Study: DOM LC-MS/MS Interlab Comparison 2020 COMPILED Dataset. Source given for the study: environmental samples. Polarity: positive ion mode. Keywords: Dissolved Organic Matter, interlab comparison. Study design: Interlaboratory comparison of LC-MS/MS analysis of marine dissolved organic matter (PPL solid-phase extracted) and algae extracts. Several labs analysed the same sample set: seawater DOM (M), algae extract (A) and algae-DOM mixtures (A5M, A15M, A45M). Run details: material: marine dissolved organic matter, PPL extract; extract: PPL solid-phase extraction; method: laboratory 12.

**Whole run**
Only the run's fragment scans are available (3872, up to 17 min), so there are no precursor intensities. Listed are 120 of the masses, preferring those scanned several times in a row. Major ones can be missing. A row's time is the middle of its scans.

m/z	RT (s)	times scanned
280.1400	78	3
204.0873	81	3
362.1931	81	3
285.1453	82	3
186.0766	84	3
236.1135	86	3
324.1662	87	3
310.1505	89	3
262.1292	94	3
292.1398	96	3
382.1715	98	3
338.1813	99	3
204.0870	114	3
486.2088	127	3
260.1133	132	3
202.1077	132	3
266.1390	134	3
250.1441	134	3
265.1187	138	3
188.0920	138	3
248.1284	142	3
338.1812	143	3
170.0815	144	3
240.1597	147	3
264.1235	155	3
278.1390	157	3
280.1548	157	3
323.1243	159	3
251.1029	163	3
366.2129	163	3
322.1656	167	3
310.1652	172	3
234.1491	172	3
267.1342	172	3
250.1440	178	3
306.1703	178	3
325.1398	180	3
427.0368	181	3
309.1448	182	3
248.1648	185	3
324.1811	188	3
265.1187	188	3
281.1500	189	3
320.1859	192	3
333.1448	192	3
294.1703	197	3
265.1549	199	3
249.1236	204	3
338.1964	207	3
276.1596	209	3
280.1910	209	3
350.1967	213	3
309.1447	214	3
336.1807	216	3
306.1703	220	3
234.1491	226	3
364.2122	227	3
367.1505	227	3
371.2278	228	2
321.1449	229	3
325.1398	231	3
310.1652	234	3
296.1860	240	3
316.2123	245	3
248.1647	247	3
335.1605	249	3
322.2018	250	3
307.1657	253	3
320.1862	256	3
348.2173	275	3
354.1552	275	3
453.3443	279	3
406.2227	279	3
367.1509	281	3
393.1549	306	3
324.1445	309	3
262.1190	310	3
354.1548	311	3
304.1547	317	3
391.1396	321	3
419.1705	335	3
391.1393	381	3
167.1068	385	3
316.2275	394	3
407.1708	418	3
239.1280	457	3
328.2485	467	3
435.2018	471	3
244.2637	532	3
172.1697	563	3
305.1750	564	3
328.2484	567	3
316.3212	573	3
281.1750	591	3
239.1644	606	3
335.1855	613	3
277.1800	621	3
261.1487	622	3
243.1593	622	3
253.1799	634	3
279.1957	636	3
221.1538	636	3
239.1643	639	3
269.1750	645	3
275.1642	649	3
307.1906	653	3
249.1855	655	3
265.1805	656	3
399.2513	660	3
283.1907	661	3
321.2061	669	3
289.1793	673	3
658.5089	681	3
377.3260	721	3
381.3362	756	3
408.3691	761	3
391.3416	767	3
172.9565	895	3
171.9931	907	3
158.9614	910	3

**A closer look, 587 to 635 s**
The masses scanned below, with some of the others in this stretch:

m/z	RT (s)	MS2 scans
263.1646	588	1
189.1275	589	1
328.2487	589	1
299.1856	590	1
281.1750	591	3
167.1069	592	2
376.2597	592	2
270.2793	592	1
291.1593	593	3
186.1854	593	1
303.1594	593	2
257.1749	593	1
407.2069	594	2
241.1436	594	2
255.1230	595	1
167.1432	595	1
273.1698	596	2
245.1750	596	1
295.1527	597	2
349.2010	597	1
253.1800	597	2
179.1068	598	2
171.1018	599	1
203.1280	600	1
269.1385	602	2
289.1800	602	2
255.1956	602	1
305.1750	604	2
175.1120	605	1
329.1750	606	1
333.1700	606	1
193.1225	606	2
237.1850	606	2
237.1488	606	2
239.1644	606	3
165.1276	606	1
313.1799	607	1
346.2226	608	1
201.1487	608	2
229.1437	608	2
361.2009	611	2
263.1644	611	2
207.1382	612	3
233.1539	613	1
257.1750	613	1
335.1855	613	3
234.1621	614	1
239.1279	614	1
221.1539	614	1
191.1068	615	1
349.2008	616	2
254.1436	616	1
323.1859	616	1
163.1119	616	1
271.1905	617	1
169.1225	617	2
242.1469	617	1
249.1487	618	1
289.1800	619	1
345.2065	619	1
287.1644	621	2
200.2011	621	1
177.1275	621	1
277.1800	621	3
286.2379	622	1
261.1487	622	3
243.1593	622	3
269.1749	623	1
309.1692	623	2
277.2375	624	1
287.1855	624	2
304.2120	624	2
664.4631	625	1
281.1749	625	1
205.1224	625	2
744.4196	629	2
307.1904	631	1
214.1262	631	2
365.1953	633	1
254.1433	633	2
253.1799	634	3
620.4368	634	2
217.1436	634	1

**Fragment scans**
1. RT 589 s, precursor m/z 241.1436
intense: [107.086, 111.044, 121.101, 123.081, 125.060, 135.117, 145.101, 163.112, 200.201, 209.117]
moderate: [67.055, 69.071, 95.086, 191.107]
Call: Ion formula C13H21O4+; adduct and structure open. Estimated probability 0.99.
Fragment ions:
- m/z 67.055 C5H7+ (loss of C8H14O4)
- m/z 69.071 C5H9+ (loss of C8H12O4)
- m/z 95.086 C7H11+ (loss of C6H10O4)
- m/z 107.086 C8H11+ (loss of C5H10O4)
- m/z 111.044 C6H7O2+ (loss of C7H14O2)
- m/z 125.060 C7H9O2+ (loss of C6H12O2)
- m/z 135.117 C10H15+ (loss of C3H6O4)
- m/z 145.101 C11H13+
- m/z 163.112 C11H15O+ (loss of C2H6O3)
- m/z 191.107 C12H15O2+
- m/z 209.117 C12H17O3+ (loss of CH4O)

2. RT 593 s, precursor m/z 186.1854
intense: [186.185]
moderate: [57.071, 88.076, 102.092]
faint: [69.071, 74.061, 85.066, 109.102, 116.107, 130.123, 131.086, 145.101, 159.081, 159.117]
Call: Likely formula C11H23NO ([M+H]+, ion C11H24NO+). Estimated probability 0.97.
Structure candidates for C11H23NO [M+H]+, most likely first:
- undecanamide, CCCCCCCCCCC(N)=O, p=0.27
- not listed, p=0.73
Fragment ions:
- m/z 57.071 C4H9+ (loss of C7H15NO)
- m/z 69.071 C5H9+ (loss of C6H15NO)
- m/z 74.061 C3H8NO+ (loss of C8H16)
- m/z 85.066 C5H9O+ (loss of C6H15N)
- m/z 88.076 C4H10NO+ (loss of C7H14)
- m/z 102.092 C5H12NO+ (loss of C6H12)
- m/z 109.102 C8H13+
- m/z 116.107 C6H14NO+ (loss of C5H10)
- m/z 130.123 C7H16NO+ (loss of C4H8)
- m/z 186.185 C11H24NO+ precursor

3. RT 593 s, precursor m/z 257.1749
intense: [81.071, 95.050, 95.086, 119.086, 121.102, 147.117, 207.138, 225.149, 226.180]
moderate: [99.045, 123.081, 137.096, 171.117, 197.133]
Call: Likely formula C14H24O4 ([M+H]+, ion C14H25O4+). Estimated probability 0.97.
Fragment ions:
- m/z 81.071 C6H9+ (loss of C8H16O4)
- m/z 95.050 C6H7O+ (loss of C8H18O3)
- m/z 95.086 C7H11+ (loss of C7H14O4)
- m/z 99.045 C5H7O2+ (loss of C9H18O2)
- m/z 119.086 C9H11+
- m/z 137.096 C9H13O+ (loss of C5H12O3)
- m/z 147.117 C11H15+
- m/z 171.117 C13H15+
- m/z 207.138 C13H19O2+
- m/z 225.149 C13H21O3+ (loss of CH4O)

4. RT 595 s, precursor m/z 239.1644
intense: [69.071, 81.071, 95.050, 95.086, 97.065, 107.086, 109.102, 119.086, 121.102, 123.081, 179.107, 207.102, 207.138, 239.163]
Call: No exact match. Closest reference: Walleminone, C=C1CC(O)C(O)C(C)C(=O)CC2C1CC2(C)C ([M+H]+ 253.1798), shifted by -14.0157 (-CH2). Ion C14H23O3+, neutral C14H22O3. Treat the relationship as a lead only.
Fragment ions:
- m/z 69.071 C5H9+ (loss of C9H14O3)
- m/z 81.071 C6H9+ (loss of C8H14O3)
- m/z 95.050 C6H7O+ (loss of C8H16O2)
- m/z 95.086 C7H11+ (loss of C7H12O3)
- m/z 97.065 C6H9O+ (loss of C8H14O2)
- m/z 107.086 C8H11+ (loss of C6H12O3)
- m/z 109.102 C8H13+ (loss of C6H10O3)
- m/z 119.086 C9H11+ (loss of C5H12O3)
- m/z 179.107 C11H15O2+ (loss of C3H8O)
- m/z 239.163 C14H23O3+ precursor

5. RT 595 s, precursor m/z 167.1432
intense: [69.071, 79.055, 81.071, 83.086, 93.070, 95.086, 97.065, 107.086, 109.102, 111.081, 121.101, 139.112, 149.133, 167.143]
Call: Ion formula C11H19O+; adduct and structure open. Estimated probability 1.00.
Fragment ions:
- m/z 69.071 C5H9+ (loss of C6H10O)
- m/z 79.055 C6H7+ (loss of C5H12O)
- m/z 81.071 C6H9+ (loss of C5H10O)
- m/z 83.086 C6H11+ (loss of C5H8O)
- m/z 93.070 C7H9+ (loss of C4H10O)
- m/z 95.086 C7H11+ (loss of C4H8O)
- m/z 97.065 C6H9O+ (loss of C5H10)
- m/z 107.086 C8H11+ (loss of C3H8O)
- m/z 109.102 C8H13+ (loss of C3H6O)
- m/z 111.081 C7H11O+ (loss of C4H8)
- m/z 139.112 C9H15O+ (loss of C2H4)
- m/z 149.133 C11H17+ (loss of H2O)
- m/z 167.143 C11H19O+ precursor

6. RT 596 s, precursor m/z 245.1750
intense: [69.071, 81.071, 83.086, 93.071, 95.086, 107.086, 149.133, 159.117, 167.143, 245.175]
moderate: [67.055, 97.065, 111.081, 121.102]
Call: Level 3: related to the [M+H]+ ion of Dodecanedioic acid, O=C(O)CCCCCCCCCCC(=O)O, with +CH2 (+14.0157 Da). Formula C13H24O4, [M+H]+. Reads as one more CH2 (methylated form or homolog). Treat the relationship as a lead only.
Fragment ions:
- m/z 67.055 C5H7+ (loss of C8H18O4)
- m/z 69.071 C5H9+ (loss of C8H16O4)
- m/z 81.071 C6H9+ (loss of C7H16O4)
- m/z 83.086 C6H11+ (loss of C7H14O4)
- m/z 93.071 C7H9+
- m/z 95.086 C7H11+ (loss of C6H14O4)
- m/z 97.065 C6H9O+ (loss of C7H16O3)
- m/z 107.086 C8H11+
- m/z 111.081 C7H11O+ (loss of C6H14O3)
- m/z 149.133 C11H17+
- m/z 159.117 C12H15+
- m/z 167.143 C11H19O+ (loss of C2H6O3)
- m/z 245.175 C13H25O4+ precursor

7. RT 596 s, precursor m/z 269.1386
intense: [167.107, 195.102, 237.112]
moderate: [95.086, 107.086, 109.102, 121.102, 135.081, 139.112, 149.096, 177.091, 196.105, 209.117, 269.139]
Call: Ion formula C14H21O5+; adduct and structure open. Estimated probability 1.00.
Fragment ions:
- m/z 95.086 C7H11+ (loss of C7H10O5)
- m/z 107.086 C8H11+ (loss of C6H10O5)
- m/z 109.102 C8H13+ (loss of C6H8O5)
- m/z 135.081 C9H11O+ (loss of C5H10O4)
- m/z 139.112 C9H15O+ (loss of C5H6O4)
- m/z 149.096 C10H13O+ (loss of C4H8O4)
- m/z 167.107 C10H15O2+ (loss of C4H6O3)
- m/z 177.091 C11H13O2+ (loss of C3H8O3)
- m/z 195.102 C11H15O3+ (loss of C3H6O2)
- m/z 209.117 C12H17O3+ (loss of C2H4O2)
- m/z 237.112 C13H17O4+ (loss of CH4O)
- m/z 269.139 C14H21O5+ precursor

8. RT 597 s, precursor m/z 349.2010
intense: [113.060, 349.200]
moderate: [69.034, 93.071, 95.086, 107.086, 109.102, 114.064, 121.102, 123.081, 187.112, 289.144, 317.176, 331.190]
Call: Ion formula C20H29O5+; adduct and structure open. Estimated probability 1.00.
Fragment ions:
- m/z 69.034 C4H5O+
- m/z 93.071 C7H9+
- m/z 95.086 C7H11+
- m/z 107.086 C8H11+
- m/z 109.102 C8H13+
- m/z 113.060 C6H9O2+
- m/z 187.112 C13H15O+ (loss of C7H14O4)
- m/z 289.144 C17H21O4+ (loss of C3H8O)
- m/z 317.176 C19H25O4+ (loss of CH4O)
- m/z 331.190 C20H27O4+ (loss of H2O)
- m/z 349.200 C20H29O5+ precursor

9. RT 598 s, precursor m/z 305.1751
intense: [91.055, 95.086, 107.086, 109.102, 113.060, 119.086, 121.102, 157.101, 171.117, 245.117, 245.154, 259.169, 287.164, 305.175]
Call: Ion formula C18H25O4+; adduct and structure open. Estimated probability 0.97.
Structure candidates for C18H24O4 [M+H]+, most likely first:
- C=C1CCC(C2CC(=O)OC2=O)C(=O)CCC2C1CC2(C)C, p=0.20
- not listed, p=0.80
Fragment ions:
- m/z 91.055 C7H7+
- m/z 95.086 C7H11+
- m/z 107.086 C8H11+ (loss of C10H14O4)
- m/z 109.102 C8H13+ (loss of C10H12O4)
- m/z 113.060 C6H9O2+ (loss of C12H16O2)
- m/z 119.086 C9H11+ (loss of C9H14O4)
- m/z 157.101 C12H13+ (loss of C6H12O4)
- m/z 171.117 C13H15+ (loss of C5H10O4)
- m/z 245.154 C16H21O2+ (loss of C2H4O2)
- m/z 259.169 C17H23O2+ (loss of CH2O2)
- m/z 287.164 C18H23O3+ (loss of H2O)
- m/z 305.175 C18H25O4+ precursor

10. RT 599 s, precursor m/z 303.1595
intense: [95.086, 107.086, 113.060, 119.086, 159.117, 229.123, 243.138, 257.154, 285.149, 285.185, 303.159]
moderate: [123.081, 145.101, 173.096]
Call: Ion formula C18H23O4+; adduct and structure open. Estimated probability 0.99.
Fragment ions:
- m/z 95.086 C7H11+
- m/z 107.086 C8H11+ (loss of C10H12O4)
- m/z 113.060 C6H9O2+ (loss of C12H14O2)
- m/z 119.086 C9H11+ (loss of C9H12O4)
- m/z 145.101 C11H13+ (loss of C7H10O4)
- m/z 159.117 C12H15+ (loss of C6H8O4)
- m/z 173.096 C12H13O+ (loss of C6H10O3)
- m/z 229.123 C15H17O2+ (loss of C3H6O2)
- m/z 243.138 C16H19O2+ (loss of C2H4O2)
- m/z 257.154 C17H21O2+ (loss of CH2O2)
- m/z 285.149 C18H21O3+ (loss of H2O)
- m/z 303.159 C18H23O4+ precursor

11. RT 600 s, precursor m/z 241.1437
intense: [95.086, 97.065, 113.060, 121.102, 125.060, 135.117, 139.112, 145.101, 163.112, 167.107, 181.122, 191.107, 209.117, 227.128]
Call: Ion formula C13H21O4+; adduct and structure open. Estimated probability 1.00.
Fragment ions:
- m/z 95.086 C7H11+ (loss of C6H10O4)
- m/z 97.065 C6H9O+ (loss of C7H12O3)
- m/z 113.060 C6H9O2+ (loss of C7H12O2)
- m/z 125.060 C7H9O2+ (loss of C6H12O2)
- m/z 135.117 C10H15+ (loss of C3H6O4)
- m/z 139.112 C9H15O+ (loss of C4H6O3)
- m/z 145.101 C11H13+
- m/z 163.112 C11H15O+ (loss of C2H6O3)
- m/z 167.107 C10H15O2+ (loss of C3H6O2)
- m/z 181.122 C11H17O2+ (loss of C2H4O2)
- m/z 191.107 C12H15O2+
- m/z 209.117 C12H17O3+ (loss of CH4O)
- m/z 227.128 C12H19O4+ (loss of CH2)

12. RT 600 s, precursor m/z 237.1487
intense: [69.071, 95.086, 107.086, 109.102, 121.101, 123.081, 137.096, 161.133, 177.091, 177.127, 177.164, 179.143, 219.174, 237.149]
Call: Ion formula C14H21O3+; adduct and structure open. Estimated probability 0.99.
Fragment ions:
- m/z 69.071 C5H9+ (loss of C9H12O3)
- m/z 95.086 C7H11+ (loss of C7H10O3)
- m/z 107.086 C8H11+ (loss of C6H10O3)
- m/z 109.102 C8H13+ (loss of C6H8O3)
- m/z 137.096 C9H13O+ (loss of C5H8O2)
- m/z 161.133 C12H17+ (loss of C2H4O3)
- m/z 177.091 C11H13O2+ (loss of C3H8O)
- m/z 177.127 C12H17O+ (loss of C2H4O2)
- m/z 179.143 C12H19O+ (loss of C2H2O2)
- m/z 237.149 C14H21O3+ precursor

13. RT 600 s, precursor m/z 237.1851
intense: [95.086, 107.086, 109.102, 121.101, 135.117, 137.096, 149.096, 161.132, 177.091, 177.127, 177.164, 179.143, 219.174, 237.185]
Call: Ion formula C15H25O2+; adduct and structure open. Estimated probability 1.00. Likely class: Prenol lipids.
Fragment ions:
- m/z 95.086 C7H11+ (loss of C8H14O2)
- m/z 107.086 C8H11+ (loss of C7H14O2)
- m/z 109.102 C8H13+ (loss of C7H12O2)
- m/z 135.117 C10H15+ (loss of C5H10O2)
- m/z 137.096 C9H13O+ (loss of C6H12O)
- m/z 149.096 C10H13O+ (loss of C5H12O)
- m/z 161.132 C12H17+ (loss of C3H8O2)
- m/z 177.127 C12H17O+ (loss of C3H8O)
- m/z 177.164 C13H21+ (loss of C2H4O2)
- m/z 179.143 C12H19O+ (loss of C3H6O)
- m/z 219.174 C15H23O+ (loss of H2O)
- m/z 237.185 C15H25O2+ precursor

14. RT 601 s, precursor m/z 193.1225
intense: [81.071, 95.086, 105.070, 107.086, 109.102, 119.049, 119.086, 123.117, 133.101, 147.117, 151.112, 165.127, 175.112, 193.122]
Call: Ion formula C12H17O2+; adduct and structure open. Estimated probability 1.00.
Fragment ions:
- m/z 81.071 C6H9+ (loss of C6H8O2)
- m/z 95.086 C7H11+ (loss of C5H6O2)
- m/z 105.070 C8H9+ (loss of C4H8O2)
- m/z 107.086 C8H11+ (loss of C4H6O2)
- m/z 109.102 C8H13+ (loss of C4H4O2)
- m/z 119.049 C8H7O+ (loss of C4H10O)
- m/z 119.086 C9H11+ (loss of C3H6O2)
- m/z 123.117 C9H15+ (loss of C3H2O2)
- m/z 147.117 C11H15+ (loss of CH2O2)
- m/z 151.112 C10H15O+ (loss of C2H2O)
- m/z 165.127 C11H17O+ (loss of CO)
- m/z 175.112 C12H15O+ (loss of H2O)
- m/z 193.122 C12H17O2+ precursor

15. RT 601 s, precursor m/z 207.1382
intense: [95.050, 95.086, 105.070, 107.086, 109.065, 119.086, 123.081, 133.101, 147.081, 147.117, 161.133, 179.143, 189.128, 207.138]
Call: Ion formula C13H19O2+; adduct and structure open. Estimated probability 1.00.
Fragment ions:
- m/z 95.050 C6H7O+ (loss of C7H12O)
- m/z 95.086 C7H11+ (loss of C6H8O2)
- m/z 105.070 C8H9+ (loss of C5H10O2)
- m/z 107.086 C8H11+ (loss of C5H8O2)
- m/z 109.065 C7H9O+ (loss of C6H10O)
- m/z 119.086 C9H11+ (loss of C4H8O2)
- m/z 147.081 C10H11O+ (loss of C3H8O)
- m/z 147.117 C11H15+ (loss of C2H4O2)
- m/z 161.133 C12H17+ (loss of CH2O2)
- m/z 179.143 C12H19O+ (loss of CO)
- m/z 189.128 C13H17O+ (loss of H2O)
- m/z 207.138 C13H19O2+ precursor

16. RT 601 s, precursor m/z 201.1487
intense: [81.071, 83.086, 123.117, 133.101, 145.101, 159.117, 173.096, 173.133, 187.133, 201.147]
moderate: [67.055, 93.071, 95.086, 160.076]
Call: Likely formula C11H20O3 ([M+H]+, ion C11H21O3+). Estimated probability 0.92.
Structure candidates for C11H20O3 [M+H]+, most likely first:
- Methyl 9-oxodecanoate, COC(=O)CCCCCCCC(C)=O, p=0.43
- methyl (2S,4S,6R)-2,4,6-trimethyl-7-oxoheptanoate, COC(=O)C(C)CC(C)CC(C)C=O, p=0.05
- not listed, p=0.52
Fragment ions:
- m/z 67.055 C5H7+ (loss of C6H14O3)
- m/z 81.071 C6H9+ (loss of C5H12O3)
- m/z 83.086 C6H11+ (loss of C5H10O3)
- m/z 93.071 C7H9+
- m/z 95.086 C7H11+ (loss of C4H10O3)
- m/z 123.117 C9H15+ (loss of C2H6O3)
- m/z 187.133 C10H19O3+ (loss of CH2)

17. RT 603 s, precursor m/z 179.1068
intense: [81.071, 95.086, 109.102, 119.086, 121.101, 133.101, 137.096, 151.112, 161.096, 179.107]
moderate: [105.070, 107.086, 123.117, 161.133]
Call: Ion formula C11H15O2+; adduct and structure open. Estimated probability 1.00. Likely class: Organooxygen compounds.
Fragment ions:
- m/z 81.071 C6H9+ (loss of C5H6O2)
- m/z 95.086 C7H11+ (loss of C4H4O2)
- m/z 105.070 C8H9+ (loss of C3H6O2)
- m/z 107.086 C8H11+ (loss of C3H4O2)
- m/z 109.102 C8H13+ (loss of C3H2O2)
- m/z 119.086 C9H11+ (loss of C2H4O2)
- m/z 123.117 C9H15+ (loss of C2O2)
- m/z 137.096 C9H13O+ (loss of C2H2O)
- m/z 151.112 C10H15O+ (loss of CO)
- m/z 161.096 C11H13O+ (loss of H2O)
- m/z 179.107 C11H15O2+ precursor

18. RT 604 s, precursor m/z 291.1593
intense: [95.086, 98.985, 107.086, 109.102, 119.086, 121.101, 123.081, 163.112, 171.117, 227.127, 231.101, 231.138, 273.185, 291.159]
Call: Ion formula C17H23O4+; adduct and structure open. Estimated probability 0.96.
Fragment ions:
- m/z 95.086 C7H11+ (loss of C10H12O4)
- m/z 107.086 C8H11+ (loss of C9H12O4)
- m/z 109.102 C8H13+ (loss of C9H10O4)
- m/z 119.086 C9H11+ (loss of C8H12O4)
- m/z 163.112 C11H15O+ (loss of C6H8O3)
- m/z 171.117 C13H15+ (loss of C4H8O4)
- m/z 231.101 C14H15O3+ (loss of C3H8O)
- m/z 231.138 C15H19O2+ (loss of C2H4O2)
- m/z 291.159 C17H23O4+ precursor

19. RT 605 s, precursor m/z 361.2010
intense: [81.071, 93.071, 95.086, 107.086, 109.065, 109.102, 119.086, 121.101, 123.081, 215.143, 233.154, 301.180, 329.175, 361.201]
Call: Ion formula C21H29O5+; adduct and structure open. Estimated probability 0.99.
Fragment ions:
- m/z 81.071 C6H9+
- m/z 93.071 C7H9+
- m/z 95.086 C7H11+
- m/z 107.086 C8H11+
- m/z 109.065 C7H9O+
- m/z 109.102 C8H13+
- m/z 119.086 C9H11+
- m/z 215.143 C15H19O+ (loss of C6H10O4)
- m/z 233.154 C15H21O2+ (loss of C6H8O3)
- m/z 301.180 C19H25O3+ (loss of C2H4O2)
- m/z 329.175 C20H25O4+ (loss of CH4O)
- m/z 361.201 C21H29O5+ precursor

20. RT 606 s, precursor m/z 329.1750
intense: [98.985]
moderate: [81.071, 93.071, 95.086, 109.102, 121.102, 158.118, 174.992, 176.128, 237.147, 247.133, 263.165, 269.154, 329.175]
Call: Ion formula C20H25O4+; adduct and structure open. Much of the strong signal is not assigned to this ion.

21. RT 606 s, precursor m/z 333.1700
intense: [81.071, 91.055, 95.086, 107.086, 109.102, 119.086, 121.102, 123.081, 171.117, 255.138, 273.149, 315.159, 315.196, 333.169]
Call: Ion formula C19H25O5+; adduct and structure open. Estimated probability 1.00.
Fragment ions:
- m/z 81.071 C6H9+
- m/z 91.055 C7H7+
- m/z 95.086 C7H11+
- m/z 107.086 C8H11+
- m/z 109.102 C8H13+
- m/z 119.086 C9H11+
- m/z 171.117 C13H15+ (loss of C6H10O5)
- m/z 255.138 C17H19O2+ (loss of C2H6O3)
- m/z 273.149 C17H21O3+ (loss of C2H4O2)
- m/z 315.159 C19H23O4+ (loss of H2O)
- m/z 333.169 C19H25O5+ precursor

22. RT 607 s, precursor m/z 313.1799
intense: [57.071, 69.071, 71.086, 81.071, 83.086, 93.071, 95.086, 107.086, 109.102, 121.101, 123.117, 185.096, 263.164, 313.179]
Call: Ion formula C20H25O3+; adduct and structure open. Estimated probability 0.99.
Fragment ions:
- m/z 57.071 C4H9+
- m/z 69.071 C5H9+
- m/z 71.086 C5H11+
- m/z 81.071 C6H9+
- m/z 83.086 C6H11+
- m/z 93.071 C7H9+
- m/z 95.086 C7H11+
- m/z 107.086 C8H11+
- m/z 109.102 C8H13+
- m/z 123.117 C9H15+ (loss of C11H10O3)
- m/z 185.096 C13H13O+ (loss of C7H12O2)
- m/z 263.164 C16H23O3+ (loss of C4H2)
- m/z 313.179 C20H25O3+ precursor

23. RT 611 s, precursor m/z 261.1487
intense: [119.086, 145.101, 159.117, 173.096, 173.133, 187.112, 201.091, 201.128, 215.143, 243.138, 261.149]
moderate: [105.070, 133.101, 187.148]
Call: Ion formula C16H21O3+; adduct and structure open. Estimated probability 1.00.
Fragment ions:
- m/z 105.070 C8H9+ (loss of C8H12O3)
- m/z 119.086 C9H11+ (loss of C7H10O3)
- m/z 145.101 C11H13+ (loss of C5H8O3)
- m/z 159.117 C12H15+ (loss of C4H6O3)
- m/z 173.096 C12H13O+ (loss of C4H8O2)
- m/z 173.133 C13H17+ (loss of C3H4O3)
- m/z 187.112 C13H15O+ (loss of C3H6O2)
- m/z 187.148 C14H19+ (loss of C2H2O3)
- m/z 201.091 C13H13O2+ (loss of C3H8O)
- m/z 201.128 C14H17O+ (loss of C2H4O2)
- m/z 215.143 C15H19O+ (loss of CH2O2)
- m/z 243.138 C16H19O2+ (loss of H2O)
- m/z 261.149 C16H21O3+ precursor

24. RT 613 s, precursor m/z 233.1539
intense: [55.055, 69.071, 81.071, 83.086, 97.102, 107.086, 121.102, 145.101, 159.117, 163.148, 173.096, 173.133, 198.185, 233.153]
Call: Ion formula C15H21O2+; adduct and structure open. Estimated probability 1.00.
Fragment ions:
- m/z 55.055 C4H7+ (loss of C11H14O2)
- m/z 69.071 C5H9+ (loss of C10H12O2)
- m/z 81.071 C6H9+ (loss of C9H12O2)
- m/z 83.086 C6H11+ (loss of C9H10O2)
- m/z 97.102 C7H13+ (loss of C8H8O2)
- m/z 107.086 C8H11+ (loss of C7H10O2)
- m/z 145.101 C11H13+ (loss of C4H8O2)
- m/z 159.117 C12H15+ (loss of C3H6O2)
- m/z 163.148 C12H19+ (loss of C3H2O2)
- m/z 173.096 C12H13O+ (loss of C3H8O)
- m/z 173.133 C13H17+ (loss of C2H4O2)
- m/z 233.153 C15H21O2+ precursor

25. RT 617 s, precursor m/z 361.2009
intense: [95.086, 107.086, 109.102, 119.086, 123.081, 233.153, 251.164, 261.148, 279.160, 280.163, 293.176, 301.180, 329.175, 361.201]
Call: Ion formula C21H29O5+; adduct and structure open. Estimated probability 1.00.
Fragment ions:
- m/z 95.086 C7H11+
- m/z 107.086 C8H11+
- m/z 109.102 C8H13+
- m/z 119.086 C9H11+
- m/z 233.153 C15H21O2+ (loss of C6H8O3)
- m/z 251.164 C15H23O3+ (loss of C6H6O2)
- m/z 261.148 C16H21O3+ (loss of C5H8O2)
- m/z 279.160 C16H23O4+ (loss of C5H6O)
- m/z 293.176 C17H25O4+ (loss of C4H4O)
- m/z 301.180 C19H25O3+ (loss of C2H4O2)
- m/z 329.175 C20H25O4+ (loss of CH4O)
- m/z 361.201 C21H29O5+ precursor

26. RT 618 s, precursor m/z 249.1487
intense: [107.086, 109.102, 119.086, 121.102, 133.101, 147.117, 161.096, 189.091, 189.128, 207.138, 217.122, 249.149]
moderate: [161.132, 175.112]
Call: Level 3: related to the [M+H-H2O]+ ion of Walleminone, C=C1CC(O)C(O)C(C)C(=O)CC2C1CC2(C)C, with +O -H2 (+13.9793 Da). Ion formula C15H21O3+. Treat the relationship as a lead only.
Fragment ions:
- m/z 107.086 C8H11+ (loss of C7H10O3)
- m/z 109.102 C8H13+ (loss of C7H8O3)
- m/z 119.086 C9H11+ (loss of C6H10O3)
- m/z 147.117 C11H15+ (loss of C4H6O3)
- m/z 161.096 C11H13O+ (loss of C4H8O2)
- m/z 161.132 C12H17+ (loss of C3H4O3)
- m/z 175.112 C12H15O+ (loss of C3H6O2)
- m/z 189.091 C12H13O2+ (loss of C3H8O)
- m/z 189.128 C13H17O+ (loss of C2H4O2)
- m/z 249.149 C15H21O3+ precursor

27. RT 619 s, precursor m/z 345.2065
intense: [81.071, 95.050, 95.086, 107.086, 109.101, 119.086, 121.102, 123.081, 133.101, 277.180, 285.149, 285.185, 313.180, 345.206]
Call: Ion formula C21H29O4+; adduct and structure open. Estimated probability 1.00.
Fragment ions:
- m/z 81.071 C6H9+
- m/z 95.050 C6H7O+
- m/z 95.086 C7H11+
- m/z 107.086 C8H11+
- m/z 109.101 C8H13+
- m/z 119.086 C9H11+
- m/z 277.180 C17H25O3+ (loss of C4H4O)
- m/z 285.149 C18H21O3+ (loss of C3H8O)
- m/z 285.185 C19H25O2+ (loss of C2H4O2)
- m/z 313.180 C20H25O3+ (loss of CH4O)
- m/z 345.206 C21H29O4+ precursor

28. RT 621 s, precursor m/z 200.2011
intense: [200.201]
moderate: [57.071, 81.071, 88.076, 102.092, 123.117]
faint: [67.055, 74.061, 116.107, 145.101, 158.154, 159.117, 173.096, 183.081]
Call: Likely formula C12H25NO ([M+H]+, ion C12H26NO+). Estimated probability 0.95.
Fragment ions:
- m/z 57.071 C4H9+ (loss of C8H17NO)
- m/z 67.055 C5H7+
- m/z 74.061 C3H8NO+ (loss of C9H18)
- m/z 81.071 C6H9+
- m/z 88.076 C4H10NO+ (loss of C8H16)
- m/z 102.092 C5H12NO+ (loss of C7H14)
- m/z 116.107 C6H14NO+ (loss of C6H12)
- m/z 123.117 C9H15+
- m/z 158.154 C9H20NO+ (loss of C3H6)
- m/z 200.201 C12H26NO+ precursor

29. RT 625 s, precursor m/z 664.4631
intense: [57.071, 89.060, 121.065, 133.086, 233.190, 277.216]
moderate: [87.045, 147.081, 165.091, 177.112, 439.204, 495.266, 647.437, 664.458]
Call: Likely formula C34H62O11 ([M+NH4]+, ion C34H66NO11+). Estimated probability 0.98.
Structure candidates for C34H62O11 [M+NH4]+, most likely first:
- Oxtoxynol-10, CC(C)(C)CC(C)(C)c1ccc(OCCOCCOCCOCCOCCOCCOCCOCCOCCOCCO)cc1, p=0.48
- CCCCCCCCc1ccc(OCCOCCOCCOCCOCCOCCOCCOCCOCCOCCO)cc1, p=0.10
- not listed, p=0.42
Fragment ions:
- m/z 57.071 C4H9+
- m/z 87.045 C4H7O2+
- m/z 89.060 C4H9O2+
- m/z 121.065 C8H9O+
- m/z 147.081 C10H11O+
- m/z 165.091 C10H13O2+
- m/z 177.112 C8H17O4+
- m/z 233.190 C16H25O+
- m/z 277.216 C18H29O2+
- m/z 647.437 C34H63O11+ (loss of NH3)
- m/z 664.458 C34H66NO11+ precursor

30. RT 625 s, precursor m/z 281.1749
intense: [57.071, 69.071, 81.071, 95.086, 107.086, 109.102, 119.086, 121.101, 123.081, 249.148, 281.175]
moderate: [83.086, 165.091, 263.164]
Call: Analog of Walleminone (C=C1CC(O)C(O)C(C)C(=O)CC2C1CC2(C)C); mass difference +27.9949, +CO. That gives C16H24O4 ([M+H]+). The scaffold is a hypothesis.
Fragment ions:
- m/z 57.071 C4H9+
- m/z 69.071 C5H9+
- m/z 81.071 C6H9+
- m/z 83.086 C6H11+ (loss of C10H14O4)
- m/z 95.086 C7H11+ (loss of C9H14O4)
- m/z 107.086 C8H11+ (loss of C8H14O4)
- m/z 109.102 C8H13+ (loss of C8H12O4)
- m/z 119.086 C9H11+ (loss of C7H14O4)
- m/z 165.091 C10H13O2+ (loss of C6H12O2)
- m/z 263.164 C16H23O3+ (loss of H2O)
- m/z 281.175 C16H25O4+ precursor

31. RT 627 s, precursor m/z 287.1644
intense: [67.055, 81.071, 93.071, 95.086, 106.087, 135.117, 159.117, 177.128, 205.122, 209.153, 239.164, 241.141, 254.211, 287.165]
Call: Ion formula C18H23O3+; adduct and structure open. Estimated probability 0.99.
Fragment ions:
- m/z 67.055 C5H7+
- m/z 81.071 C6H9+
- m/z 93.071 C7H9+ (loss of C11H14O3)
- m/z 95.086 C7H11+ (loss of C11H12O3)
- m/z 135.117 C10H15+ (loss of C8H8O3)
- m/z 159.117 C12H15+ (loss of C6H8O3)
- m/z 177.128 C12H17O+ (loss of C6H6O2)
- m/z 205.122 C13H17O2+ (loss of C5H6O)
- m/z 287.165 C18H23O3+ precursor

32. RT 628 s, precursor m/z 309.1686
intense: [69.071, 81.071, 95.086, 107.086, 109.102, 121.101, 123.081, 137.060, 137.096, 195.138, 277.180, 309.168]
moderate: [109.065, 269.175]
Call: Likely formula C15H26O5 ([M+Na]+, ion C15H26NaO5+). This ion alone may not settle the call. Estimated probability 0.90.
Fragment ions:
- m/z 69.071 C5H9+
- m/z 81.071 C6H9+
- m/z 95.086 C7H11+
- m/z 107.086 C8H11+
- m/z 109.065 C7H9O+
- m/z 109.102 C8H13+
- m/z 137.060 C8H9O2+
- m/z 137.096 C9H13O+ (loss of C6H13NaO4)
- m/z 195.138 C12H19O2+ (loss of C3H7NaO3)
- m/z 309.168 C15H26NaO5+ precursor

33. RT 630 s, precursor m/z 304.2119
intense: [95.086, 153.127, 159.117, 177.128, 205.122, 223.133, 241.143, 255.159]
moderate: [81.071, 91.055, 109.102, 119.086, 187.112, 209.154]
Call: Likely formula C15H26O5 ([M+NH4]+, ion C15H30NO5+). Estimated probability 0.92.
Fragment ions:
- m/z 81.071 C6H9+
- m/z 91.055 C7H7+
- m/z 95.086 C7H11+
- m/z 109.102 C8H13+ (loss of C7H17NO5)
- m/z 119.086 C9H11+
- m/z 153.127 C10H17O+ (loss of C5H13NO4)
- m/z 159.117 C12H15+
- m/z 177.128 C12H17O+
- m/z 187.112 C13H15O+
- m/z 205.122 C13H17O2+
- m/z 209.154 C13H21O2+
- m/z 223.133 C13H19O3+
- m/z 241.143 C13H21O4+
- m/z 255.159 C14H23O4+

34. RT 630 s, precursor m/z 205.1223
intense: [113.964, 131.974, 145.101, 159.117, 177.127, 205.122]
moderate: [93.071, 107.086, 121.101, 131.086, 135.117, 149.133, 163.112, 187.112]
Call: Ion formula C13H17O2+; adduct and structure open. Estimated probability 1.00.
Fragment ions:
- m/z 93.071 C7H9+ (loss of C6H8O2)
- m/z 107.086 C8H11+ (loss of C5H6O2)
- m/z 131.086 C10H11+ (loss of C3H6O2)
- m/z 135.117 C10H15+ (loss of C3H2O2)
- m/z 145.101 C11H13+ (loss of C2H4O2)
- m/z 149.133 C11H17+ (loss of C2O2)
- m/z 159.117 C12H15+ (loss of CH2O2)
- m/z 163.112 C11H15O+ (loss of C2H2O)
- m/z 177.127 C12H17O+ (loss of CO)
- m/z 187.112 C13H15O+ (loss of H2O)
- m/z 205.122 C13H17O2+ precursor

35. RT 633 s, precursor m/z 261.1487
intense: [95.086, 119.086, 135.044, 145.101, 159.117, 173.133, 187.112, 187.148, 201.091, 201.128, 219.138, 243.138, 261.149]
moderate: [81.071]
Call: Ion formula C16H21O3+; adduct and structure open. Estimated probability 1.00.
Fragment ions:
- m/z 81.071 C6H9+ (loss of C10H12O3)
- m/z 95.086 C7H11+ (loss of C9H10O3)
- m/z 119.086 C9H11+ (loss of C7H10O3)
- m/z 135.044 C8H7O2+ (loss of C8H14O)
- m/z 145.101 C11H13+ (loss of C5H8O3)
- m/z 159.117 C12H15+ (loss of C4H6O3)
- m/z 173.133 C13H17+ (loss of C3H4O3)
- m/z 187.112 C13H15O+ (loss of C3H6O2)
- m/z 187.148 C14H19+ (loss of C2H2O3)
- m/z 201.091 C13H13O2+ (loss of C3H8O)
- m/z 201.128 C14H17O+ (loss of C2H4O2)
- m/z 219.138 C14H19O2+ (loss of C2H2O)
- m/z 243.138 C16H19O2+ (loss of H2O)
- m/z 261.149 C16H21O3+ precursor

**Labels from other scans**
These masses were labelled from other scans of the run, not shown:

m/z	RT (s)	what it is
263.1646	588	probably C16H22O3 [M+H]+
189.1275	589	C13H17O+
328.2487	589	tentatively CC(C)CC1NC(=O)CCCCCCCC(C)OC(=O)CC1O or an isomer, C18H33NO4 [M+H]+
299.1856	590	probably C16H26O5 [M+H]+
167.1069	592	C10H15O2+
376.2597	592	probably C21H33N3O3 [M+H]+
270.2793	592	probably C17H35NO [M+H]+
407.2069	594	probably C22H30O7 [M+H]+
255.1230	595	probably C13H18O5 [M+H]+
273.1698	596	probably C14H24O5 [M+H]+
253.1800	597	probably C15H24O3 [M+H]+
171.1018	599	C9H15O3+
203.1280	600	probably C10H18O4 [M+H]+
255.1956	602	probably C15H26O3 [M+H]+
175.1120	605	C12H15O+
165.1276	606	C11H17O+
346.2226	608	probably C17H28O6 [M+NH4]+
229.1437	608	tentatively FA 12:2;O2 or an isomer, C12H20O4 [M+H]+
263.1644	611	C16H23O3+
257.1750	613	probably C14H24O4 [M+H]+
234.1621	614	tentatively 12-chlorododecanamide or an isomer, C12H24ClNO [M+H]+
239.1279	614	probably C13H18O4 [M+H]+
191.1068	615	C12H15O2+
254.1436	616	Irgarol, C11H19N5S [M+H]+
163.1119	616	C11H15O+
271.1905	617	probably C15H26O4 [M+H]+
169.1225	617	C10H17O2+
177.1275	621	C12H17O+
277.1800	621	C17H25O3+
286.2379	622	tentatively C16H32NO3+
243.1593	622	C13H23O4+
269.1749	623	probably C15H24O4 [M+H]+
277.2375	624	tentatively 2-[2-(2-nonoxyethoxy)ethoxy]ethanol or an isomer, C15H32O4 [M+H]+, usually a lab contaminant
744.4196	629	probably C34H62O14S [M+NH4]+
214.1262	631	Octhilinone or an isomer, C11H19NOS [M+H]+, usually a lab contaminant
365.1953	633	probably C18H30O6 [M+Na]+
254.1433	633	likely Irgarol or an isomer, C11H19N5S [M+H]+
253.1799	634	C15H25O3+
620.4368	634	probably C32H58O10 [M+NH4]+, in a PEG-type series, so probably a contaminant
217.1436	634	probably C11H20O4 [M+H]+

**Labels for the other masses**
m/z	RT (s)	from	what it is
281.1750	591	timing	probably [M+H-H2O]+ of the molecule that gives 299.1856 (C16H26O5)
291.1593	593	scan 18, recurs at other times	C17H23O4+ (perhaps background, or a peak's tail)
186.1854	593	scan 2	probably C11H23NO [M+H]+
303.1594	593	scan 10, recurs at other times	C18H23O4+ (perhaps background, or a peak's tail)
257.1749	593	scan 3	probably C14H24O4 [M+H]+
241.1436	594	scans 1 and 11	C13H21O4+
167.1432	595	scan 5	C11H19O+
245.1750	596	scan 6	probably C13H24O4 [M+H]+
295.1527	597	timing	probably [M+Na]+ of the molecule that gives 273.1698 (C14H24O5)
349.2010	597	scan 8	C20H29O5+
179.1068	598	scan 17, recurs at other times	C11H15O2+ (perhaps background, or a peak's tail)
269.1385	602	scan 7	C14H21O5+
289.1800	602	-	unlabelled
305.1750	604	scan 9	C18H25O4+
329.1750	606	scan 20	probably C20H25O4+ (the spectrum may be mixed)
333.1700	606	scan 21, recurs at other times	C19H25O5+ (perhaps background, or a peak's tail)
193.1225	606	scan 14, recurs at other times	C12H17O2+ (perhaps background, or a peak's tail)
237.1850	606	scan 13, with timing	probably [M+H-H2O]+ of the molecule that gives 255.1956 (C15H26O3)
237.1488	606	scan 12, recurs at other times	C14H21O3+ (perhaps background, or a peak's tail)
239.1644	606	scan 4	probably C14H22O3 [M+H]+
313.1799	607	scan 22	C20H25O3+
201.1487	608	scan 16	probably C11H20O3 [M+H]+
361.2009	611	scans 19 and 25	C21H29O5+
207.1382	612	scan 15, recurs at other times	C13H19O2+ (perhaps background, or a peak's tail)
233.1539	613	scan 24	C15H21O2+
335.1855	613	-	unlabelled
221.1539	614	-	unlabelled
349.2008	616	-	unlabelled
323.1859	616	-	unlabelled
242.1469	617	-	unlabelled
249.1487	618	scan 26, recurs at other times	C15H21O3+ (perhaps background, or a peak's tail)
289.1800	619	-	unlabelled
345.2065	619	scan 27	C21H29O4+
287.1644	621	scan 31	C18H23O3+
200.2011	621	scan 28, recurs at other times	probably C12H25NO [M+H]+ (perhaps background, or a peak's tail)
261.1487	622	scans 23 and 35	C16H21O3+
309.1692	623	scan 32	probably C15H26O5 [M+Na]+
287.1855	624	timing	probably [M+H]+ of the molecule that gives 304.2120 (C15H26O5)
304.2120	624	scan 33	probably C15H26O5 [M+NH4]+
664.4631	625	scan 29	probably C34H62O11 [M+NH4]+, in a PEG-type series, so probably a contaminant
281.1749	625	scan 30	probably C16H24O4 [M+H]+
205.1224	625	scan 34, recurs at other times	C13H17O2+ (perhaps background, or a peak's tail)
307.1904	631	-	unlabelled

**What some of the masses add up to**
- At 590 s, 2 masses probably come from one molecule, C16H26O5: 299.1856 [M+H]+ and 281.1750 [M+H-H2O]+.
- At 596 s, 2 masses probably come from one molecule, C14H24O5: 273.1698 [M+H]+ and 295.1527 [M+Na]+.
- At 602 s, 2 masses probably come from one molecule, C15H26O3: 255.1956 [M+H]+ and 237.1850 [M+H-H2O]+.
- At 624 s, 2 masses probably come from one molecule, C15H26O5: 304.2120 [M+NH4]+ and 287.1855 [M+H]+.